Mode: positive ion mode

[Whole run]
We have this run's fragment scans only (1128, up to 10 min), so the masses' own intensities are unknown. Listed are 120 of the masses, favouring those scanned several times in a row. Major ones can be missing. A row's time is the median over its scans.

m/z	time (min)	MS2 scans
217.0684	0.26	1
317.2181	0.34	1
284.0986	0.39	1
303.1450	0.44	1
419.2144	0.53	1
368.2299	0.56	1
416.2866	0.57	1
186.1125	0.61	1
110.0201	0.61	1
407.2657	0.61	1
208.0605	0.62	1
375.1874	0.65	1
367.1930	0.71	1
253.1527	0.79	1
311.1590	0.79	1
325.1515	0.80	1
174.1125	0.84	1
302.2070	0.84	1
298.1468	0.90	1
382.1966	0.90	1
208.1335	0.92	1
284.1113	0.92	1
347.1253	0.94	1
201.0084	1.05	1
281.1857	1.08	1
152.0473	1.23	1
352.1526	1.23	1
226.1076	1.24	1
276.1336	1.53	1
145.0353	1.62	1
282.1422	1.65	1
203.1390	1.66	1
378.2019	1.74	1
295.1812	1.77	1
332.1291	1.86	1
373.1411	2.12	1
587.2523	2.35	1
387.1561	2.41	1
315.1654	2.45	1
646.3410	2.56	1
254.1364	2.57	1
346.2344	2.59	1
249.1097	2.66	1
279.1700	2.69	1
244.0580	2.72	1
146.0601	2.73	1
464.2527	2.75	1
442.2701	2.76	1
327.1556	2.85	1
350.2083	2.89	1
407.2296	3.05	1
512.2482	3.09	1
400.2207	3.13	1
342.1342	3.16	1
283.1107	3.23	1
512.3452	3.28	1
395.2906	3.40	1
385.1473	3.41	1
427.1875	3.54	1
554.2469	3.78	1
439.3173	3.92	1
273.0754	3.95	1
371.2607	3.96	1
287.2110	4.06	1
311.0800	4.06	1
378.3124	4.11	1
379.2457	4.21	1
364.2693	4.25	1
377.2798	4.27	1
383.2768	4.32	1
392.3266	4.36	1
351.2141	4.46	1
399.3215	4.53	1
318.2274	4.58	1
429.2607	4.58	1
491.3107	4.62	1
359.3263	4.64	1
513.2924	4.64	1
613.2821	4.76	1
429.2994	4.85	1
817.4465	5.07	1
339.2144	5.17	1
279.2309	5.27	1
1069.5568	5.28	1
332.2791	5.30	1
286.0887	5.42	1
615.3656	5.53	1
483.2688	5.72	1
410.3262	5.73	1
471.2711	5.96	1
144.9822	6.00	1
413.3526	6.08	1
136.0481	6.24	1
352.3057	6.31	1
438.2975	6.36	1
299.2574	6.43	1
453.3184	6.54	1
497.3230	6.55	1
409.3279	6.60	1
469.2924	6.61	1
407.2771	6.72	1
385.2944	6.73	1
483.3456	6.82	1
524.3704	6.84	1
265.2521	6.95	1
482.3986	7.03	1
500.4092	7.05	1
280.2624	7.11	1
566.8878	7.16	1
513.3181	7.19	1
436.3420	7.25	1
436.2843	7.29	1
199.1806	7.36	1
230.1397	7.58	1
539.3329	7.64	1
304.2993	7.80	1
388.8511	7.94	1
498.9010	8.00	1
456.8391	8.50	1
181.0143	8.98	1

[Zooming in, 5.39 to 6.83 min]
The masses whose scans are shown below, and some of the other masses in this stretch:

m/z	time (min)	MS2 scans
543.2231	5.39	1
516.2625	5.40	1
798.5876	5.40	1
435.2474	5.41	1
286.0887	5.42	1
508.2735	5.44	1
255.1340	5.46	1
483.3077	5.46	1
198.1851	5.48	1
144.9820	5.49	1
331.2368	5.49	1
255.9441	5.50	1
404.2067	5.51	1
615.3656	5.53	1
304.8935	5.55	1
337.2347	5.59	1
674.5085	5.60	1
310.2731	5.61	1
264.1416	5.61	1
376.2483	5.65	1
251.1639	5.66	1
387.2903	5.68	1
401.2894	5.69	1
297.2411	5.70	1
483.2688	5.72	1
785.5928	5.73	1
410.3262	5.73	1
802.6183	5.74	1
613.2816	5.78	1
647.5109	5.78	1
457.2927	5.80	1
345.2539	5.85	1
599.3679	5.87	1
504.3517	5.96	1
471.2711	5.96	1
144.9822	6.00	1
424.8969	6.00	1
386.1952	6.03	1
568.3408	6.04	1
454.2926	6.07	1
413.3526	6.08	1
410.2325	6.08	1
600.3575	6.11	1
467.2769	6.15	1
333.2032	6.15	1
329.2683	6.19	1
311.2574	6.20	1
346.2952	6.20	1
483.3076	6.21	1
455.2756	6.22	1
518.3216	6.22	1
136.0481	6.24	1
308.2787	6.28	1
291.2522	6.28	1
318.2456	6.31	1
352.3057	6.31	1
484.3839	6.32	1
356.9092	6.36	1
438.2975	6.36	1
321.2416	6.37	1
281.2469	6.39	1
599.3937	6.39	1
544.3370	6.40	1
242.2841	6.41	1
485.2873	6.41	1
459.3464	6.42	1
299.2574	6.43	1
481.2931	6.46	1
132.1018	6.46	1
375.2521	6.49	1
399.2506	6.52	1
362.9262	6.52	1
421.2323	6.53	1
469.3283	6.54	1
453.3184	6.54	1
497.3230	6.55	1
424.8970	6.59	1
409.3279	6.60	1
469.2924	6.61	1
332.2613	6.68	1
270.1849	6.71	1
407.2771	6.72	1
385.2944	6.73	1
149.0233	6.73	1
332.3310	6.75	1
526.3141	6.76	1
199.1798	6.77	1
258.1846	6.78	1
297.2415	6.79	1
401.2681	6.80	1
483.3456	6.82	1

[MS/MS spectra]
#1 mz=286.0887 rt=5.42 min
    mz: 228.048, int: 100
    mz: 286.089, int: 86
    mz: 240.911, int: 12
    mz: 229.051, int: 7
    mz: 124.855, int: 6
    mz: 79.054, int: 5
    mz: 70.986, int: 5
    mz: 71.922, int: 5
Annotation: Fragments with one fitting formula: 79.054 C6H7+. Tentative formulas, best first: C16H16NO2S+, score 0.29. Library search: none.

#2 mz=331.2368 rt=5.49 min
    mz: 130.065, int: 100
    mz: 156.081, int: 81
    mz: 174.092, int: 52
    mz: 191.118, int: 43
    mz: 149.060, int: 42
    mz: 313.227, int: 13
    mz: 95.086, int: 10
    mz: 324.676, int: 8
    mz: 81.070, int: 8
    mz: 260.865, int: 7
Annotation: Tentative composition C20H31N2O2+. (p = 0.72).
Peaks:
- 313.227: C20H29N2O+ (H2O lost)
- 191.118: C11H15N2O+
- 174.092: C11H12NO+
- 156.081: C11H10N+
- 149.060: C9H9O2+
- 130.065: C9H8N+
- 95.086: C7H11+
- 81.070: C6H9+

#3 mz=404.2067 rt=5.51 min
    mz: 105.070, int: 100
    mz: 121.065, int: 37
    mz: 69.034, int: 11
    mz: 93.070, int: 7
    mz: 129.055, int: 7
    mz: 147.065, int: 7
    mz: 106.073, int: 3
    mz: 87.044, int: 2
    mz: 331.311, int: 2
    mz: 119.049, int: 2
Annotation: C22H30NO6+; most likely C22H26O6 as [M+NH4]+. No structure assigned. (p = 0.97).
Peaks:
- 147.065: C6H11O4+
- 129.055: C6H9O3+
- 121.065: C8H9O+
- 105.070: C8H9+
- 93.070: C7H9+
- 69.034: C4H5O+
Possible structures for C22H26O6 [M+NH4]+ (probability):
- Cc1ccc(C2OC3COC(c4ccc(C)cc4)OC3C(C(O)CO)O2)cc1, p=0.47
- Cc1ccc(C2OCC(C(O)C(O)C3COC(c4ccc(C)cc4)O3)O2)cc1, p=0.09
- Cc1ccccc1C1OC2COC(c3ccccc3C)OC2C(C(O)CO)O1, p=0.04
- Cc1ccc(C2OCC(C3OC(c4ccc(C)cc4)OC3C(O)CO)O2)cc1, p=0.03
- other, p=0.37

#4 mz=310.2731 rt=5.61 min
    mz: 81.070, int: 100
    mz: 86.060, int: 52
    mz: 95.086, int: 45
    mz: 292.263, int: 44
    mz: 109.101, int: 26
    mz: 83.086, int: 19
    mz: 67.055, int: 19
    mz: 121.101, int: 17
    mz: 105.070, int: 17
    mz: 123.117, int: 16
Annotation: The ion is C19H36NO2+. (p = 1.00).
Peaks:
- 292.263: C19H34NO+ (H2O lost)
- 123.117: C9H15+
- 121.101: C9H13+
- 109.101: C8H13+
- 105.070: C8H9+
- 95.086: C7H11+
- 86.060: C4H8NO+
- 83.086: C6H11+
- 81.070: C6H9+
- 67.055: C5H7+

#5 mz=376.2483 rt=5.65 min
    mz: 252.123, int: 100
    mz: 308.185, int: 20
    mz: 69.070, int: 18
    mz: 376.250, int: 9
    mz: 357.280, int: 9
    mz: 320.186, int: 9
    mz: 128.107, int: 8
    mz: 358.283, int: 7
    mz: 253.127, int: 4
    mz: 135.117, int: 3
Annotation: The ion is C22H34NO4+. (p = 0.97).
Peaks:
- 376.250: precursor
- 320.186: C18H26NO4+ (C4H8 lost)
- 308.185: C17H26NO4+ (C5H8 lost)
- 252.123: C13H18NO4+
- 128.107: C7H14NO+
- 69.070: C5H9+

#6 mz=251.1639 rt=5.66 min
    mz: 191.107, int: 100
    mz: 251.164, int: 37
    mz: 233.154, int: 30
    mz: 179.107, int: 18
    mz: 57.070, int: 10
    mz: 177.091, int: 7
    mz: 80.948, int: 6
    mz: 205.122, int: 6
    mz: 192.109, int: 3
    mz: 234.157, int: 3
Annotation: The ion is C15H23O3+. (p = 1.00).
Peaks:
- 251.164: precursor
- 233.154: C15H21O2+ (H2O lost)
- 205.122: C13H17O2+ (C2H6O lost)
- 191.107: C12H15O2+ (C3H8O lost)
- 179.107: C11H15O2+ (C4H8O lost)
- 177.091: C11H13O2+ (C4H10O lost)
- 57.070: C4H9+

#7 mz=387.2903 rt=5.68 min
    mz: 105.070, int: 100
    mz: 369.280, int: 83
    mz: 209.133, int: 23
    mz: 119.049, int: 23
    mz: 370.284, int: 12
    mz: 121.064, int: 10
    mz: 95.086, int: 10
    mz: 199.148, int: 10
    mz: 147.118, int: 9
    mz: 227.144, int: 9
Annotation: Tentative composition C25H39O3+. (p = 0.70).
Peaks:
- 369.280: C25H37O2+ (H2O lost)
- 227.144: C16H19O+
- 209.133: C16H17+
- 199.148: C15H19+
- 147.118: C11H15+
- 121.064: C8H9O+
- 119.049: C8H7O+
- 105.070: C8H9+
- 95.086: C7H11+

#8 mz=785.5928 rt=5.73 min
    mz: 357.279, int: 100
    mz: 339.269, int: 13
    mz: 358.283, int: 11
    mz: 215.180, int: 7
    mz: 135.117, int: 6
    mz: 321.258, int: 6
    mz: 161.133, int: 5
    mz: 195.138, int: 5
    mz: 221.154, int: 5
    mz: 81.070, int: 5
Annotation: The ion is C48H81O8+. (p = 1.00). Likely class: Steroids and steroid derivatives.
Peaks:
- 357.279: C24H37O2+
- 339.269: C24H35O+
- 321.258: C24H33+
- 221.154: C14H21O2+
- 215.180: C16H23+
- 195.138: C12H19O2+
- 161.133: C12H17+
- 135.117: C10H15+
- 81.070: C6H9+

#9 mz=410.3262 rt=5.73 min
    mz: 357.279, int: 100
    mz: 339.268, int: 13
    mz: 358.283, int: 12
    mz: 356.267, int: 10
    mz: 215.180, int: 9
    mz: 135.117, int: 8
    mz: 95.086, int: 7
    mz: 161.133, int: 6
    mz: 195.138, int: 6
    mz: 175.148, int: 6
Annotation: [M+NH4]+ of C24H40O4: ChenoDeoxyCholic acid, CC(CCC(=O)O)C1CCC2C3C(O)CC4CC(O)CCC4(C)C3CCC12C, or an isomer much like it. (p = 0.91).
Peaks:
- 357.279: C24H37O2+ (2 H2O + NH3 lost)
- 339.268: C24H35O+
- 215.180: C16H23+
- 195.138: C12H19O2+
- 175.148: C13H19+
- 161.133: C12H17+
- 135.117: C10H15+
- 95.086: C7H11+

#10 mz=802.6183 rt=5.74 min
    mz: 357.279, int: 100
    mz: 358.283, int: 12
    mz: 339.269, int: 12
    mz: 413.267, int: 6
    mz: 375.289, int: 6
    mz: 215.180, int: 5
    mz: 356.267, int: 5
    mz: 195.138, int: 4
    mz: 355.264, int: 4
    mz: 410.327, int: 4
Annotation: Appears at about the same time as scan 9, and the two masses fit one molecule, C24H40O4, as [M+NH4]+ there and [2M+NH4]+ here. The ion is then C48H84NO8+.
Peaks:
- 375.289: C24H39O3+
- 357.279: C24H37O2+
- 339.269: C24H35O+
- 215.180: C16H23+

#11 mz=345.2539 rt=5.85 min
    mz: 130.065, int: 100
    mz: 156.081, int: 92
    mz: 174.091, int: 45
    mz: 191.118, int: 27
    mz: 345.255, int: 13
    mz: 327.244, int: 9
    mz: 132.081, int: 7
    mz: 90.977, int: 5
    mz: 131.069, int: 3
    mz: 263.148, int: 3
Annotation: C21H33N2O2+; most likely C21H32N2O2 as [M+H]+. No structure assigned. (p = 0.98).
Peaks:
- 345.255: precursor
- 327.244: C21H31N2O+ (H2O lost)
- 191.118: C11H15N2O+
- 174.091: C11H12NO+
- 156.081: C11H10N+
- 132.081: C9H10N+
- 130.065: C9H8N+
Possible structures for C21H32N2O2 [M+H]+ (probability):
- CCCCCCCCCC(=O)NC(CO)Cc1c[nH]c2ccccc12 (in silico), p=0.21
- other, p=0.79

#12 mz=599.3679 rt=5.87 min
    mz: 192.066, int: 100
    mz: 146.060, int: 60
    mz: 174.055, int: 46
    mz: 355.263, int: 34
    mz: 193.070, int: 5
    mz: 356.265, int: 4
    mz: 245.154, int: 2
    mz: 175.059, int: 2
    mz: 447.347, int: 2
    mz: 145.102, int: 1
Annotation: C34H51N2O7+; most likely C34H47NO7 as [M+NH4]+. No structure assigned. (p = 0.98). Likely class: Steroids and steroid derivatives.
Peaks:
- 355.263: C24H35O2+
- 192.066: C10H10NO3+
- 174.055: C10H8NO2+
- 146.060: C9H8NO+
Possible structures for C34H47NO7 [M+NH4]+ (probability):
- CC(CCC(=O)O)C1CCC2C3C(O)CC4CC(OC(=O)CC5C(=O)Nc6ccccc65)CCC4(C)C3CC(O)C12C (in silico), p=0.15
- other, p=0.85

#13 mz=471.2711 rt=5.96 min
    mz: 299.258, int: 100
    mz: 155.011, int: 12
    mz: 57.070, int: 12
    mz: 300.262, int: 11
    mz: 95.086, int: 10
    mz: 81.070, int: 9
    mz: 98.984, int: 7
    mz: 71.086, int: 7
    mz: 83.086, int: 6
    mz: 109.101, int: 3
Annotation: Lipid LPG 15:0 (C21H43O9P, [M+H]+); chains and positions are not fixed. (p = 0.94).
Peaks:
- 299.258: C18H35O3+
- 155.011: C3H8O5P+
- 98.984: H4O4P+
- 95.086: C7H11+
- 83.086: C6H11+
- 81.070: C6H9+
- 71.086: C5H11+
- 57.070: C4H9+

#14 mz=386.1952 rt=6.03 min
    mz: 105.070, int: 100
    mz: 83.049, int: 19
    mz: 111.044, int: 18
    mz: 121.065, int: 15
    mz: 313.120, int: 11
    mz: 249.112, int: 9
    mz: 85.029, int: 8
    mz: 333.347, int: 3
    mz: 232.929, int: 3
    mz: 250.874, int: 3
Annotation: C22H28NO5+; most likely C22H24O5 as [M+NH4]+. No structure assigned. (p = 0.95).
Peaks:
- 249.112: C14H17O4+
- 121.065: C8H9O+
- 111.044: C6H7O2+
- 105.070: C8H9+
- 85.029: C4H5O2+
- 83.049: C5H7O+

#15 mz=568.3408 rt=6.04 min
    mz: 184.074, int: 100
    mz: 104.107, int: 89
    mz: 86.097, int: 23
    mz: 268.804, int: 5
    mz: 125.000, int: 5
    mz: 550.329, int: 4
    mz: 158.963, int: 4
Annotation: LPC 22:6, C30H50NO7P, [M+H]+; lysophosphatidylcholine by its class-specific fragments.
Peaks:
- 550.329: C30H49NO6P+ (H2O lost)
- 184.074: C5H15NO4P+
- 125.000: C2H6O4P+
- 104.107: C5H14NO+
- 86.097: C5H12N+

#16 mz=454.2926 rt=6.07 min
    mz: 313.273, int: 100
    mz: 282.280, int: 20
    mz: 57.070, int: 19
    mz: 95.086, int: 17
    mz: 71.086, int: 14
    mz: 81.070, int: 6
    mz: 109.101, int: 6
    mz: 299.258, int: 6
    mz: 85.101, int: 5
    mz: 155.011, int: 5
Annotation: Lipid: LPE 16:0 (C21H44NO7P, [M+H]+).
Peaks:
- 313.273: C19H37O3+
- 299.258: C18H35O3+
- 282.280: C18H36NO+
- 155.011: C3H8O5P+
- 109.101: C8H13+
- 95.086: C7H11+
- 85.101: C6H13+
- 81.070: C6H9+
- 71.086: C5H11+
- 57.070: C4H9+

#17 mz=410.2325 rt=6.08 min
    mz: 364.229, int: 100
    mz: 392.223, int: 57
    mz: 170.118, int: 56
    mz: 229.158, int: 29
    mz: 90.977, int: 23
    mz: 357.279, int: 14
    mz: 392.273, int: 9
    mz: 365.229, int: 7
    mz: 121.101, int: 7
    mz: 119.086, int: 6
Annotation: C25H32NO4+; most likely C25H31NO4 as [M+H]+. No structure assigned. (p = 0.88).
Peaks:
- 392.223: C25H30NO3+ (H2O lost)
- 364.229: C24H30NO2+ (CH2O2 lost)
- 229.158: C16H21O+
- 170.118: C9H16NO2+
- 121.101: C9H13+
- 119.086: C9H11+

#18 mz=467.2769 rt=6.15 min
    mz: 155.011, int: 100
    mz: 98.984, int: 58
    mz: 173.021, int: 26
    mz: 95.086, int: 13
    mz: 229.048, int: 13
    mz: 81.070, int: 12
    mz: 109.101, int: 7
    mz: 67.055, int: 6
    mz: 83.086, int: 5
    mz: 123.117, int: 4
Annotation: The ion is C22H44O8P+. (p = 0.99).
Peaks:
- 229.048: C6H14O7P+
- 173.021: C3H10O6P+
- 155.011: C3H8O5P+
- 123.117: C9H15+
- 109.101: C8H13+
- 98.984: H4O4P+
- 95.086: C7H11+
- 83.086: C6H11+
- 81.070: C6H9+
- 67.055: C5H7+

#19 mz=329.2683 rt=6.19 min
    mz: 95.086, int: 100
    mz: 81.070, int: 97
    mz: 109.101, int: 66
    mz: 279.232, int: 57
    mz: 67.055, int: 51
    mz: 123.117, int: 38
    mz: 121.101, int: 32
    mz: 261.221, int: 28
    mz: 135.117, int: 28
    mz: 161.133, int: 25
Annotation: C19H37O4+; most likely C19H36O4 as [M+H]+. No structure assigned. (p = 0.86).
Peaks:
- 279.232: C18H31O2+
- 261.221: C18H29O+
- 161.133: C12H17+
- 135.117: C10H15+
- 123.117: C9H15+
- 121.101: C9H13+
- 109.101: C8H13+
- 95.086: C7H11+
- 81.070: C6H9+
- 67.055: C5H7+

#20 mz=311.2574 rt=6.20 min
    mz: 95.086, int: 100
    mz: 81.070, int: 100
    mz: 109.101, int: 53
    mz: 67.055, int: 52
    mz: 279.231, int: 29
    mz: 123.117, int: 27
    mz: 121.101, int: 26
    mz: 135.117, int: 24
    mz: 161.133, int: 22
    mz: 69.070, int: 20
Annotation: Comes out with scan 19, and the two masses fit one molecule, C19H36O4, as [M+H]+ there and [M+H-H2O]+ here. So this ion is probably C19H35O3+.
Peaks:
- 279.231: C18H31O2+ (CH4O lost)
- 161.133: C12H17+
- 135.117: C10H15+
- 123.117: C9H15+
- 121.101: C9H13+
- 109.101: C8H13+
- 95.086: C7H11+
- 81.070: C6H9+
- 69.070: C5H9+
- 67.055: C5H7+

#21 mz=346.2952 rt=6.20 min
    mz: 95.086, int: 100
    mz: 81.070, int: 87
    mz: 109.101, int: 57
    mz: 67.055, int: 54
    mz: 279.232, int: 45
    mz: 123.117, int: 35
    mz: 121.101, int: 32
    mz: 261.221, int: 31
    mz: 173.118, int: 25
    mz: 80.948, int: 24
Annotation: Comes out with scan 19, and the two masses fit one molecule, C19H36O4, as [M+H]+ there and [M+NH4]+ here. So this ion is probably C19H40NO4+.
Peaks:
- 279.232: C18H31O2+
- 261.221: C18H29O+
- 173.118: C9H17O3+
- 123.117: C9H15+
- 121.101: C9H13+
- 109.101: C8H13+
- 95.086: C7H11+
- 81.070: C6H9+
- 67.055: C5H7+

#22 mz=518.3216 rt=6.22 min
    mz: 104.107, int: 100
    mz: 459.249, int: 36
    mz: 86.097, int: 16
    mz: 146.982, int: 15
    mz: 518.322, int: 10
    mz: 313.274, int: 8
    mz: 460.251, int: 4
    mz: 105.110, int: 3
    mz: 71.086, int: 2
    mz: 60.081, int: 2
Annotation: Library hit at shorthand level: LPC 16:0 | C24H50NO7P | [M+Na]+. Branching and the place of the chain on the backbone are not determined.
Peaks:
- 518.322: precursor
- 459.249: C21H41NaO7P+ (C3H9N lost)
- 313.274: C19H37O3+
- 146.982: C2H5NaO4P+
- 104.107: C5H14NO+
- 86.097: C5H12N+
- 71.086: C5H11+
- 60.081: C3H10N+

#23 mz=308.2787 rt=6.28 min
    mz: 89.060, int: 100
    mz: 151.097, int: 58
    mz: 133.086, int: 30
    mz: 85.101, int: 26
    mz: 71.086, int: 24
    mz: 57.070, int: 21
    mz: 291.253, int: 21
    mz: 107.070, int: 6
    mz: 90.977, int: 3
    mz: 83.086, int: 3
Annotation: C16H38NO4+; most likely C16H34O4 as [M+NH4]+. No structure assigned. (p = 0.98).
Peaks:
- 291.253: C16H35O4+ (NH3 lost)
- 151.097: C6H15O4+
- 107.070: C4H11O3+
- 85.101: C6H13+
- 71.086: C5H11+
- 57.070: C4H9+
Possible structures for C16H34O4 [M+NH4]+ (probability):
- 2-[2-(2-decoxyethoxy)ethoxy]ethanol, CCCCCCCCCCOCCOCCOCCO, p=0.49
- 2-[2-[2-(8-methylnonoxy)ethoxy]ethoxy]ethanol, CC(C)CCCCCCCOCCOCCOCCO, p=0.14
- 2-[2-[2-(3-methylnonoxy)ethoxy]ethoxy]ethanol, CCCCCCC(C)CCOCCOCCOCCO, p=0.06
- 2-[2-[2-(7-methylnonoxy)ethoxy]ethoxy]ethanol, CCC(C)CCCCCCOCCOCCOCCO, p=0.04
- other, p=0.27

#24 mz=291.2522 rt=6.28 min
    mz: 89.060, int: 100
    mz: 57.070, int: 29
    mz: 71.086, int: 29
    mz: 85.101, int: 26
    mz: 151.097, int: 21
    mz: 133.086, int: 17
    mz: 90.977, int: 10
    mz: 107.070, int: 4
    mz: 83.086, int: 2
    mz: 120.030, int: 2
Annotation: Elutes with scan 23, and the two masses fit one molecule, C16H34O4, as [M+NH4]+ there and [M+H]+ here. [M+H]+ of C16H34O4; probably 2-[2-(2-decoxyethoxy)ethoxy]ethanol, CCCCCCCCCCOCCOCCOCCO or a near isomer. (p = 0.74). Likely class: Organooxygen compounds.
Peaks:
- 151.097: C6H15O4+
- 85.101: C6H13+
- 71.086: C5H11+
- 57.070: C4H9+

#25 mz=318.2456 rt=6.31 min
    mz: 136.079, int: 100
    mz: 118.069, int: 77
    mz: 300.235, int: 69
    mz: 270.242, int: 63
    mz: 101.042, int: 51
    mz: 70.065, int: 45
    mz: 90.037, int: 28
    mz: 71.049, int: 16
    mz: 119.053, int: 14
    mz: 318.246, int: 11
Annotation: C17H36NO2S+; most likely C17H35NO2S as [M+H]+. No structure assigned. (p = 1.00).
Peaks:
- 318.246: precursor
- 300.235: C17H34NOS+ (H2O lost)
- 270.242: C16H32NO2+ (CH4S lost)
- 136.079: C5H14NOS+
- 119.053: C5H11OS+
- 118.069: C5H12NS+
- 101.042: C5H9S+
- 90.037: C3H8NS+
- 71.049: C4H7O+
- 70.065: C4H8N+
Possible structures for C17H35NO2S [M+H]+ (probability):
- N-(1-hydroxy-4-methylsulfanylbutan-2-yl)dodecanamide, CCCCCCCCCCCC(=O)NC(CO)CCSC, p=0.23
- other, p=0.77

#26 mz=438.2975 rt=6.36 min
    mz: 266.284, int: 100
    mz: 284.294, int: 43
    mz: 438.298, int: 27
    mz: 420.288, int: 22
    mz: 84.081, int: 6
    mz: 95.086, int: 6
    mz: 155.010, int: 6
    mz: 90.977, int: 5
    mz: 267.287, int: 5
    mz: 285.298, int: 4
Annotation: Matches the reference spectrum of LPE O-16:1: C21H44NO6P, ion [M+H]+.
Peaks:
- 438.298: precursor
- 420.288: C21H43NO5P+ (H2O lost)
- 284.294: C18H38NO+
- 266.284: C18H36N+
- 155.010: C3H8O5P+
- 95.086: C7H11+
- 84.081: C5H10N+

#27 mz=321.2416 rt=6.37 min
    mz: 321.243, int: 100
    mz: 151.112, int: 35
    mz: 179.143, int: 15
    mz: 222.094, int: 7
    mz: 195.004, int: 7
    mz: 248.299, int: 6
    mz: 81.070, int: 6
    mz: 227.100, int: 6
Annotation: The ion is C20H33O3+. (p = 0.98).
Peaks:
- 321.243: precursor
- 179.143: C12H19O+
- 151.112: C10H15O+
- 81.070: C6H9+

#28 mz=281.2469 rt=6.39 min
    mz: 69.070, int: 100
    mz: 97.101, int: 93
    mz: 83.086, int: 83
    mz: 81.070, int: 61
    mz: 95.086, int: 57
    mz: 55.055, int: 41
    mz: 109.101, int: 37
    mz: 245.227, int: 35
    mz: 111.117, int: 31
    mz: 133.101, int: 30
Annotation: The ion is C18H33O2+. (p = 1.00). Likely class: Fatty Acyls.
Peaks:
- 245.227: C18H29+ (2 H2O lost)
- 133.101: C10H13+
- 111.117: C8H15+
- 109.101: C8H13+
- 97.101: C7H13+
- 95.086: C7H11+
- 83.086: C6H11+
- 81.070: C6H9+
- 69.070: C5H9+
- 55.055: C4H7+

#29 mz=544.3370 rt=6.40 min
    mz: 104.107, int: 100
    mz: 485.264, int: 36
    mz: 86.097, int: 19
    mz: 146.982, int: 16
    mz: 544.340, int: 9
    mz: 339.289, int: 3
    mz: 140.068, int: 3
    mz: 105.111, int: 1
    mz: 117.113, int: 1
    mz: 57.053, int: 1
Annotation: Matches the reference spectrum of LPC 18:1: C26H52NO7P, ion [M+Na]+. Double-bond position and branching are not determined.
Peaks:
- 544.340: precursor
- 485.264: C23H43NaO7P+ (C3H9N lost)
- 339.289: C21H39O3+
- 146.982: C2H5NaO4P+
- 104.107: C5H14NO+
- 86.097: C5H12N+

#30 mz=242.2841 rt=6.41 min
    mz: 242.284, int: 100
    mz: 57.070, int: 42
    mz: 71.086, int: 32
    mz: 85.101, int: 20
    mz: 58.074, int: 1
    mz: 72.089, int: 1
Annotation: The ion is C16H36N+. (p = 1.00).
Peaks:
- 242.284: precursor
- 85.101: C6H13+
- 71.086: C5H11+
- 57.070: C4H9+

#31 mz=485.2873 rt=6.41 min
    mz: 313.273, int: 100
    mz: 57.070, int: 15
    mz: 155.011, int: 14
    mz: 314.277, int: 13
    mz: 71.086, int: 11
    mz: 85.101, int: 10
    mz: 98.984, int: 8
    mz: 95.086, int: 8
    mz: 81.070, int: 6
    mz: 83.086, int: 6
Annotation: [M+H]+ of C22H45O9P. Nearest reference: LPG 16:0; the fit is partial.
Peaks:
- 313.273: C19H37O3+
- 155.011: C3H8O5P+

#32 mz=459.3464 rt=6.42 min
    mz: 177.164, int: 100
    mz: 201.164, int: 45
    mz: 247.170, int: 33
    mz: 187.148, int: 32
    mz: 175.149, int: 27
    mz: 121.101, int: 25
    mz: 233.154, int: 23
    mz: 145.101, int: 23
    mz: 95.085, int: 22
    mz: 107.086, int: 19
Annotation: C29H47O4+; most likely C29H46O4 as [M+H]+. No structure assigned. (p = 0.97).
Peaks:
- 247.170: C16H23O2+
- 233.154: C15H21O2+
- 201.164: C15H21+
- 187.148: C14H19+
- 177.164: C13H21+
- 175.149: C13H19+
- 145.101: C11H13+
- 121.101: C9H13+
- 107.086: C8H11+
- 95.085: C7H11+

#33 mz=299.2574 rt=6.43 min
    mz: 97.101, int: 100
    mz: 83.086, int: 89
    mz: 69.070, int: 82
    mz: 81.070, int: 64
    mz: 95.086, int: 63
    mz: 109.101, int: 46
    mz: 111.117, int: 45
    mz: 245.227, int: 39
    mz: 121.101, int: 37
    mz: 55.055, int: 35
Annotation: The ion is C18H35O3+. (p = 1.00).
Peaks:
- 245.227: C18H29+ (3 H2O lost)
- 121.101: C9H13+
- 111.117: C8H15+
- 109.101: C8H13+
- 97.101: C7H13+
- 95.086: C7H11+
- 83.086: C6H11+
- 81.070: C6H9+
- 69.070: C5H9+
- 55.055: C4H7+

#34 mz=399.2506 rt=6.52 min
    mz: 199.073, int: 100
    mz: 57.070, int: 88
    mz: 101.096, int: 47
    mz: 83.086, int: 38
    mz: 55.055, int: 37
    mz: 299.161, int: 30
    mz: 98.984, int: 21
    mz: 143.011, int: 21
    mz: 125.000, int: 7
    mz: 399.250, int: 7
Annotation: Likely Tri(butoxyethyl)phosphate, CCCCOCCOP(=O)(OCCOCCCC)OCCOCCCC (C18H39O7P, [M+H]+). (p = 0.86).
Peaks:
- 399.250: precursor
- 299.161: C12H28O6P+ (*OP(=O)(OCCOCCCC)OCCOCCCC)
- 199.073: C6H16O5P+
- 143.011: C2H8O5P+
- 125.000: C2H6O4P+
- 101.096: C6H13O+ (*CCOCCCC)
- 98.984: H4O4P+
- 83.086: C6H11+
- 57.070: C4H9+ (*CCCC)
- 55.055: C4H7+
Possible structures for C18H39O7P [M+H]+ (probability):
- Tri(butoxyethyl)phosphate, CCCCOCCOP(=O)(OCCOCCCC)OCCOCCCC, p=0.86
- other, p=0.14

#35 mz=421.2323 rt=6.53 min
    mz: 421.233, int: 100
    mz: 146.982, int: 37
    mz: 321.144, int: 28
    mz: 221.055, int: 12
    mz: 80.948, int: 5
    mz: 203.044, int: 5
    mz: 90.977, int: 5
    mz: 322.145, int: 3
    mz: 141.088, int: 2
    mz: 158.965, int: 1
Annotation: Appears at about the same time as scan 34, and together they fit one molecule, C18H39O7P, as [M+H]+ there and [M+Na]+ here. So this ion is probably C18H39NaO7P+.
Peaks:
- 421.233: precursor
- 321.144: C12H27NaO6P+
- 221.055: C6H15NaO5P+
- 203.044: C6H13NaO4P+
- 146.982: C2H5NaO4P+
- 141.088: C6H14NaO2+
Possible structures for C18H39O7P [M+Na]+ (probability):
- Tri(butoxyethyl)phosphate, CCCCOCCOP(=O)(OCCOCCCC)OCCOCCCC, p=0.17
- other, p=0.83

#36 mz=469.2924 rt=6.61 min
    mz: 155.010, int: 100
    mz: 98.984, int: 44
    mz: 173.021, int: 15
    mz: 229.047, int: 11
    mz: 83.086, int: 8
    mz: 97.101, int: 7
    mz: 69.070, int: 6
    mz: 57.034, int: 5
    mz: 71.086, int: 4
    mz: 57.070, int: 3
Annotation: Lipid LPG O-16:1 (C22H45O8P, [M+H]+); chains and positions are not fixed. (p = 0.93).
Peaks:
- 229.047: C6H14O7P+
- 173.021: C3H10O6P+
- 155.010: C3H8O5P+
- 98.984: H4O4P+
- 97.101: C7H13+
- 83.086: C6H11+
- 71.086: C5H11+
- 69.070: C5H9+
- 57.034: C3H5O+

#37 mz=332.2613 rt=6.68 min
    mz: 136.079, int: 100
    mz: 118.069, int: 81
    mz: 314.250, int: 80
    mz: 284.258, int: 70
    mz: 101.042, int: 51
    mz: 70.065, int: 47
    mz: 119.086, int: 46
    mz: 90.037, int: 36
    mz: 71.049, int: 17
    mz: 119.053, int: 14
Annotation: C18H38NO2S+; most likely C18H37NO2S as [M+H]+. No structure assigned. (p = 0.98).
Peaks:
- 314.250: C18H36NOS+ (H2O lost)
- 284.258: C17H34NO2+ (CH4S lost)
- 136.079: C5H14NOS+
- 119.086: C9H11+
- 119.053: C5H11OS+
- 118.069: C5H12NS+
- 101.042: C5H9S+
- 90.037: C3H8NS+
- 71.049: C4H7O+
- 70.065: C4H8N+

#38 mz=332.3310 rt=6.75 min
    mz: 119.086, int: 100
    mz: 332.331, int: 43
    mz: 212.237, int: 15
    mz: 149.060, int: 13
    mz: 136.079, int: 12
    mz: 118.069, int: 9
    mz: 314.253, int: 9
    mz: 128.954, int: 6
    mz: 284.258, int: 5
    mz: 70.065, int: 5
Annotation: C23H42N+; most likely C23H42N as [M]+. No structure assigned. (p = 0.93).
Peaks:
- 332.331: precursor
- 212.237: C14H30N+
- 119.086: C9H11+
- 70.065: C4H8N+
Possible structures for C23H42N [M]+ (probability):
- dodecyl-[(4-ethylphenyl)methyl]-dimethylazanium, CCCCCCCCCCCC[N+](C)(C)Cc1ccc(CC)cc1, p=0.45
- CCCCCCCCCCCC[N+](C)(C)Cc1cc(C)cc(C)c1 (in silico), p=0.04
- other, p=0.51

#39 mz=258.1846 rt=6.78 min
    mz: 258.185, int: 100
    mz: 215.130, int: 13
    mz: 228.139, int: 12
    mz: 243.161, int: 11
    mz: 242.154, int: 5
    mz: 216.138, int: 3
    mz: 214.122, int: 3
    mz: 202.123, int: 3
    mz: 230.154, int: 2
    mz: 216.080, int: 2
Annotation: The ion is C17H24NO+. (p = 0.99).
Peaks:
- 258.185: precursor
- 243.161: C16H21NO+•
- 242.154: C16H20NO+ (CH4 lost)
- 230.154: C15H20NO+ (C2H4 lost)
- 228.139: C15H18NO+ (C2H6 lost)
- 216.138: C14H18NO+ (C3H6 lost)
- 215.130: C14H17NO+•
- 202.123: C13H16NO+ (C4H8 lost)

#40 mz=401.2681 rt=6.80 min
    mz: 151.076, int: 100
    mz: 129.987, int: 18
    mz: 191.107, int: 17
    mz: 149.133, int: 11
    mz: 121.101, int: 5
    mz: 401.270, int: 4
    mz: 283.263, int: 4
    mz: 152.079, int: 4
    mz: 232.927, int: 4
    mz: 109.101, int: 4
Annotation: C25H37O4+; most likely C25H36O4 as [M+H]+. No structure assigned. (p = 0.92).
Peaks:
- 401.270: precursor
- 191.107: C12H15O2+
- 151.076: C9H11O2+
- 149.133: C11H17+
- 121.101: C9H13+
Possible structures for C25H36O4 [M+H]+ (probability):
- 11'-carboxy-gamma-tocotrienol, CC(=CCCC1(C)CCc2cc(O)c(C)c(C)c2O1)CCC=C(C)CCC(=O)O, p=0.50
- other, p=0.50

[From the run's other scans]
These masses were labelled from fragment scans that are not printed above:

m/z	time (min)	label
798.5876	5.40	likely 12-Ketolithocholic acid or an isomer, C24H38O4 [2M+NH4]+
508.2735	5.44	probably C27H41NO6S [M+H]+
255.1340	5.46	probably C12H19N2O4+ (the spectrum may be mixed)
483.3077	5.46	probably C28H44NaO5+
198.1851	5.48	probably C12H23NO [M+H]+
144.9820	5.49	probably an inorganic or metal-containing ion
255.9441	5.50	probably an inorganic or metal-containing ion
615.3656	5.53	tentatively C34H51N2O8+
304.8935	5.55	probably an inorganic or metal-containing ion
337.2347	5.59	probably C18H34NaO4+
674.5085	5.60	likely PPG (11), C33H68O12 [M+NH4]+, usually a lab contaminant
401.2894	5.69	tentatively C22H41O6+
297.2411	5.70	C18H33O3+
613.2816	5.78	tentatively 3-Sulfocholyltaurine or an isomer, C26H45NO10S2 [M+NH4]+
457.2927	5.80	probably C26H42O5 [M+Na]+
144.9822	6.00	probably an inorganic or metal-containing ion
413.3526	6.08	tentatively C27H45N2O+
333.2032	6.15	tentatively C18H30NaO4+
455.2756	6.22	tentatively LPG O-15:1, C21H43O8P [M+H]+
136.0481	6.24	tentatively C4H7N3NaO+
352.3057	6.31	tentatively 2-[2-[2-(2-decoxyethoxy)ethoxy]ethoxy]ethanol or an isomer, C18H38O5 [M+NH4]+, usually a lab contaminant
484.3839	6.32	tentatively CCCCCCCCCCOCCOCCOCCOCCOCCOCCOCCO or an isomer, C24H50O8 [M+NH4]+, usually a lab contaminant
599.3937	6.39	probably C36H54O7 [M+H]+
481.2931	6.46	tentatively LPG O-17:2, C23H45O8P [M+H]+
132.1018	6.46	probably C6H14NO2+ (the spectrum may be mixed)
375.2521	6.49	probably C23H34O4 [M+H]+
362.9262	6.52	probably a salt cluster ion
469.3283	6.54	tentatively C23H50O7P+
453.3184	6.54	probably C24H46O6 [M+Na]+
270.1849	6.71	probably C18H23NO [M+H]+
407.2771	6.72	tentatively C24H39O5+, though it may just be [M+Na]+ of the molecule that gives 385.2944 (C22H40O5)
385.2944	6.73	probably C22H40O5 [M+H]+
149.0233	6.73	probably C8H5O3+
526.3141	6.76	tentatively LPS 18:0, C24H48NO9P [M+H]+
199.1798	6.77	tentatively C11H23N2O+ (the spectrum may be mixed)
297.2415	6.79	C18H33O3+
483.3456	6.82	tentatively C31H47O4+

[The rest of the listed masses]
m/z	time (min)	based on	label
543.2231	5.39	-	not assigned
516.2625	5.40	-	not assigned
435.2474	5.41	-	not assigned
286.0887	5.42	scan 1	not assigned
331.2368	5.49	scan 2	tentatively C20H31N2O2+
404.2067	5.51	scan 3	probably C22H26O6 [M+NH4]+
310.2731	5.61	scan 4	C19H36NO2+
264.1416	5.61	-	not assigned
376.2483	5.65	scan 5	C22H34NO4+
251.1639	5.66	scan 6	C15H23O3+
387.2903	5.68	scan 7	tentatively C25H39O3+
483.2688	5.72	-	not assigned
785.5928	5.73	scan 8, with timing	probably [2M+H]+ of the molecule that gives 410.3262 (ChenoDeoxyCholic acid or an isomer)
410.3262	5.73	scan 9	ChenoDeoxyCholic acid or an isomer, C24H40O4 [M+NH4]+
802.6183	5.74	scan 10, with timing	probably [2M+NH4]+ of the molecule that gives 410.3262 (ChenoDeoxyCholic acid or an isomer)
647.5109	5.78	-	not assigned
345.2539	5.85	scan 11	probably C21H32N2O2 [M+H]+
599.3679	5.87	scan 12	probably C34H47NO7 [M+NH4]+
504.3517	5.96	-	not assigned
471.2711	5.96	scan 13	LPG 15:0, C21H43O9P [M+H]+
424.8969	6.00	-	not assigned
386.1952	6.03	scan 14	probably C22H24O5 [M+NH4]+
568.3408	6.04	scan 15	LPC 22:6, C30H50NO7P [M+H]+
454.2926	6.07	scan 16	LPE 16:0, C21H44NO7P [M+H]+
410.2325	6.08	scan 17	probably C25H31NO4 [M+H]+
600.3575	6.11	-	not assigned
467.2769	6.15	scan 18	C22H44O8P+
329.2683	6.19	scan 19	probably C19H36O4 [M+H]+
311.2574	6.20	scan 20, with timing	probably [M+H-H2O]+ of the molecule that gives 329.2683 (C19H36O4)
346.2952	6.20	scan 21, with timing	probably [M+NH4]+ of the molecule that gives 329.2683 (C19H36O4)
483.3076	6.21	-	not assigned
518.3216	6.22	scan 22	putatively LPC 16:0, C24H50NO7P [M+Na]+
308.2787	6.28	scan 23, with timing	probably [M+NH4]+ of the molecule that gives 291.2522 (likely 2-[2-(2-decoxyethoxy)ethoxy]ethanol or an isomer), usually a lab contaminant
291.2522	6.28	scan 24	likely 2-[2-(2-decoxyethoxy)ethoxy]ethanol or an isomer, C16H34O4 [M+H]+, usually a lab contaminant
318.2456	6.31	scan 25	probably C17H35NO2S [M+H]+
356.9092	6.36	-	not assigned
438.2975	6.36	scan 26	putatively LPE O-16:1, C21H44NO6P [M+H]+
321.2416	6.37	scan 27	C20H33O3+
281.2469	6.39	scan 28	C18H33O2+
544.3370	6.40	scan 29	putatively LPC 18:1, C26H52NO7P [M+Na]+
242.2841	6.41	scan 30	C16H36N+
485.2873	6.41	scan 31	tentatively LPG 16:0 or an isomer, C22H45O9P [M+H]+
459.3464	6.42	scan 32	probably C29H46O4 [M+H]+
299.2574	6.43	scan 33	C18H35O3+
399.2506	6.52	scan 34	likely Tri(butoxyethyl)phosphate, C18H39O7P [M+H]+, usually a lab contaminant
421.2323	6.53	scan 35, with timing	probably [M+Na]+ of the molecule that gives 399.2506 (likely Tri(butoxyethyl)phosphate), usually a lab contaminant
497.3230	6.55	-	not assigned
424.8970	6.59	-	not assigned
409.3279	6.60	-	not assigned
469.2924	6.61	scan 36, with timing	LPG O-16:1, C22H45O8P [M+H]+, though it may just be [M+K]+ of the molecule that gives 453.3184 (C24H46O6)
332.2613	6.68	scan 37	probably C18H37NO2S [M+H]+
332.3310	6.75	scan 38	probably C23H42N [M]+
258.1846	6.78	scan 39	C17H24NO+
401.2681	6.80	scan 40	probably C25H36O4 [M+H]+

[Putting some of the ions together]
- At 5.73 min, 3 masses probably come from one molecule, ChenoDeoxyCholic acid or an isomer (C24H40O4): 410.3262 [M+NH4]+, 785.5928 [2M+H]+ and 802.6183 [2M+NH4]+.
- At 6.19 min, 3 masses probably come from one molecule, C19H36O4: 329.2683 [M+H]+, 346.2952 [M+NH4]+ and 311.2574 [M+H-H2O]+.
- At 6.28 min, 2 masses probably come from one molecule, likely 2-[2-(2-decoxyethoxy)ethoxy]ethanol or an isomer (C16H34O4), usually a lab contaminant: 291.2522 [M+H]+ and 308.2787 [M+NH4]+.
- At 6.52 min, 2 masses probably come from one molecule, likely Tri(butoxyethyl)phosphate (C18H39O7P), usually a lab contaminant: 399.2506 [M+H]+ and 421.2323 [M+Na]+.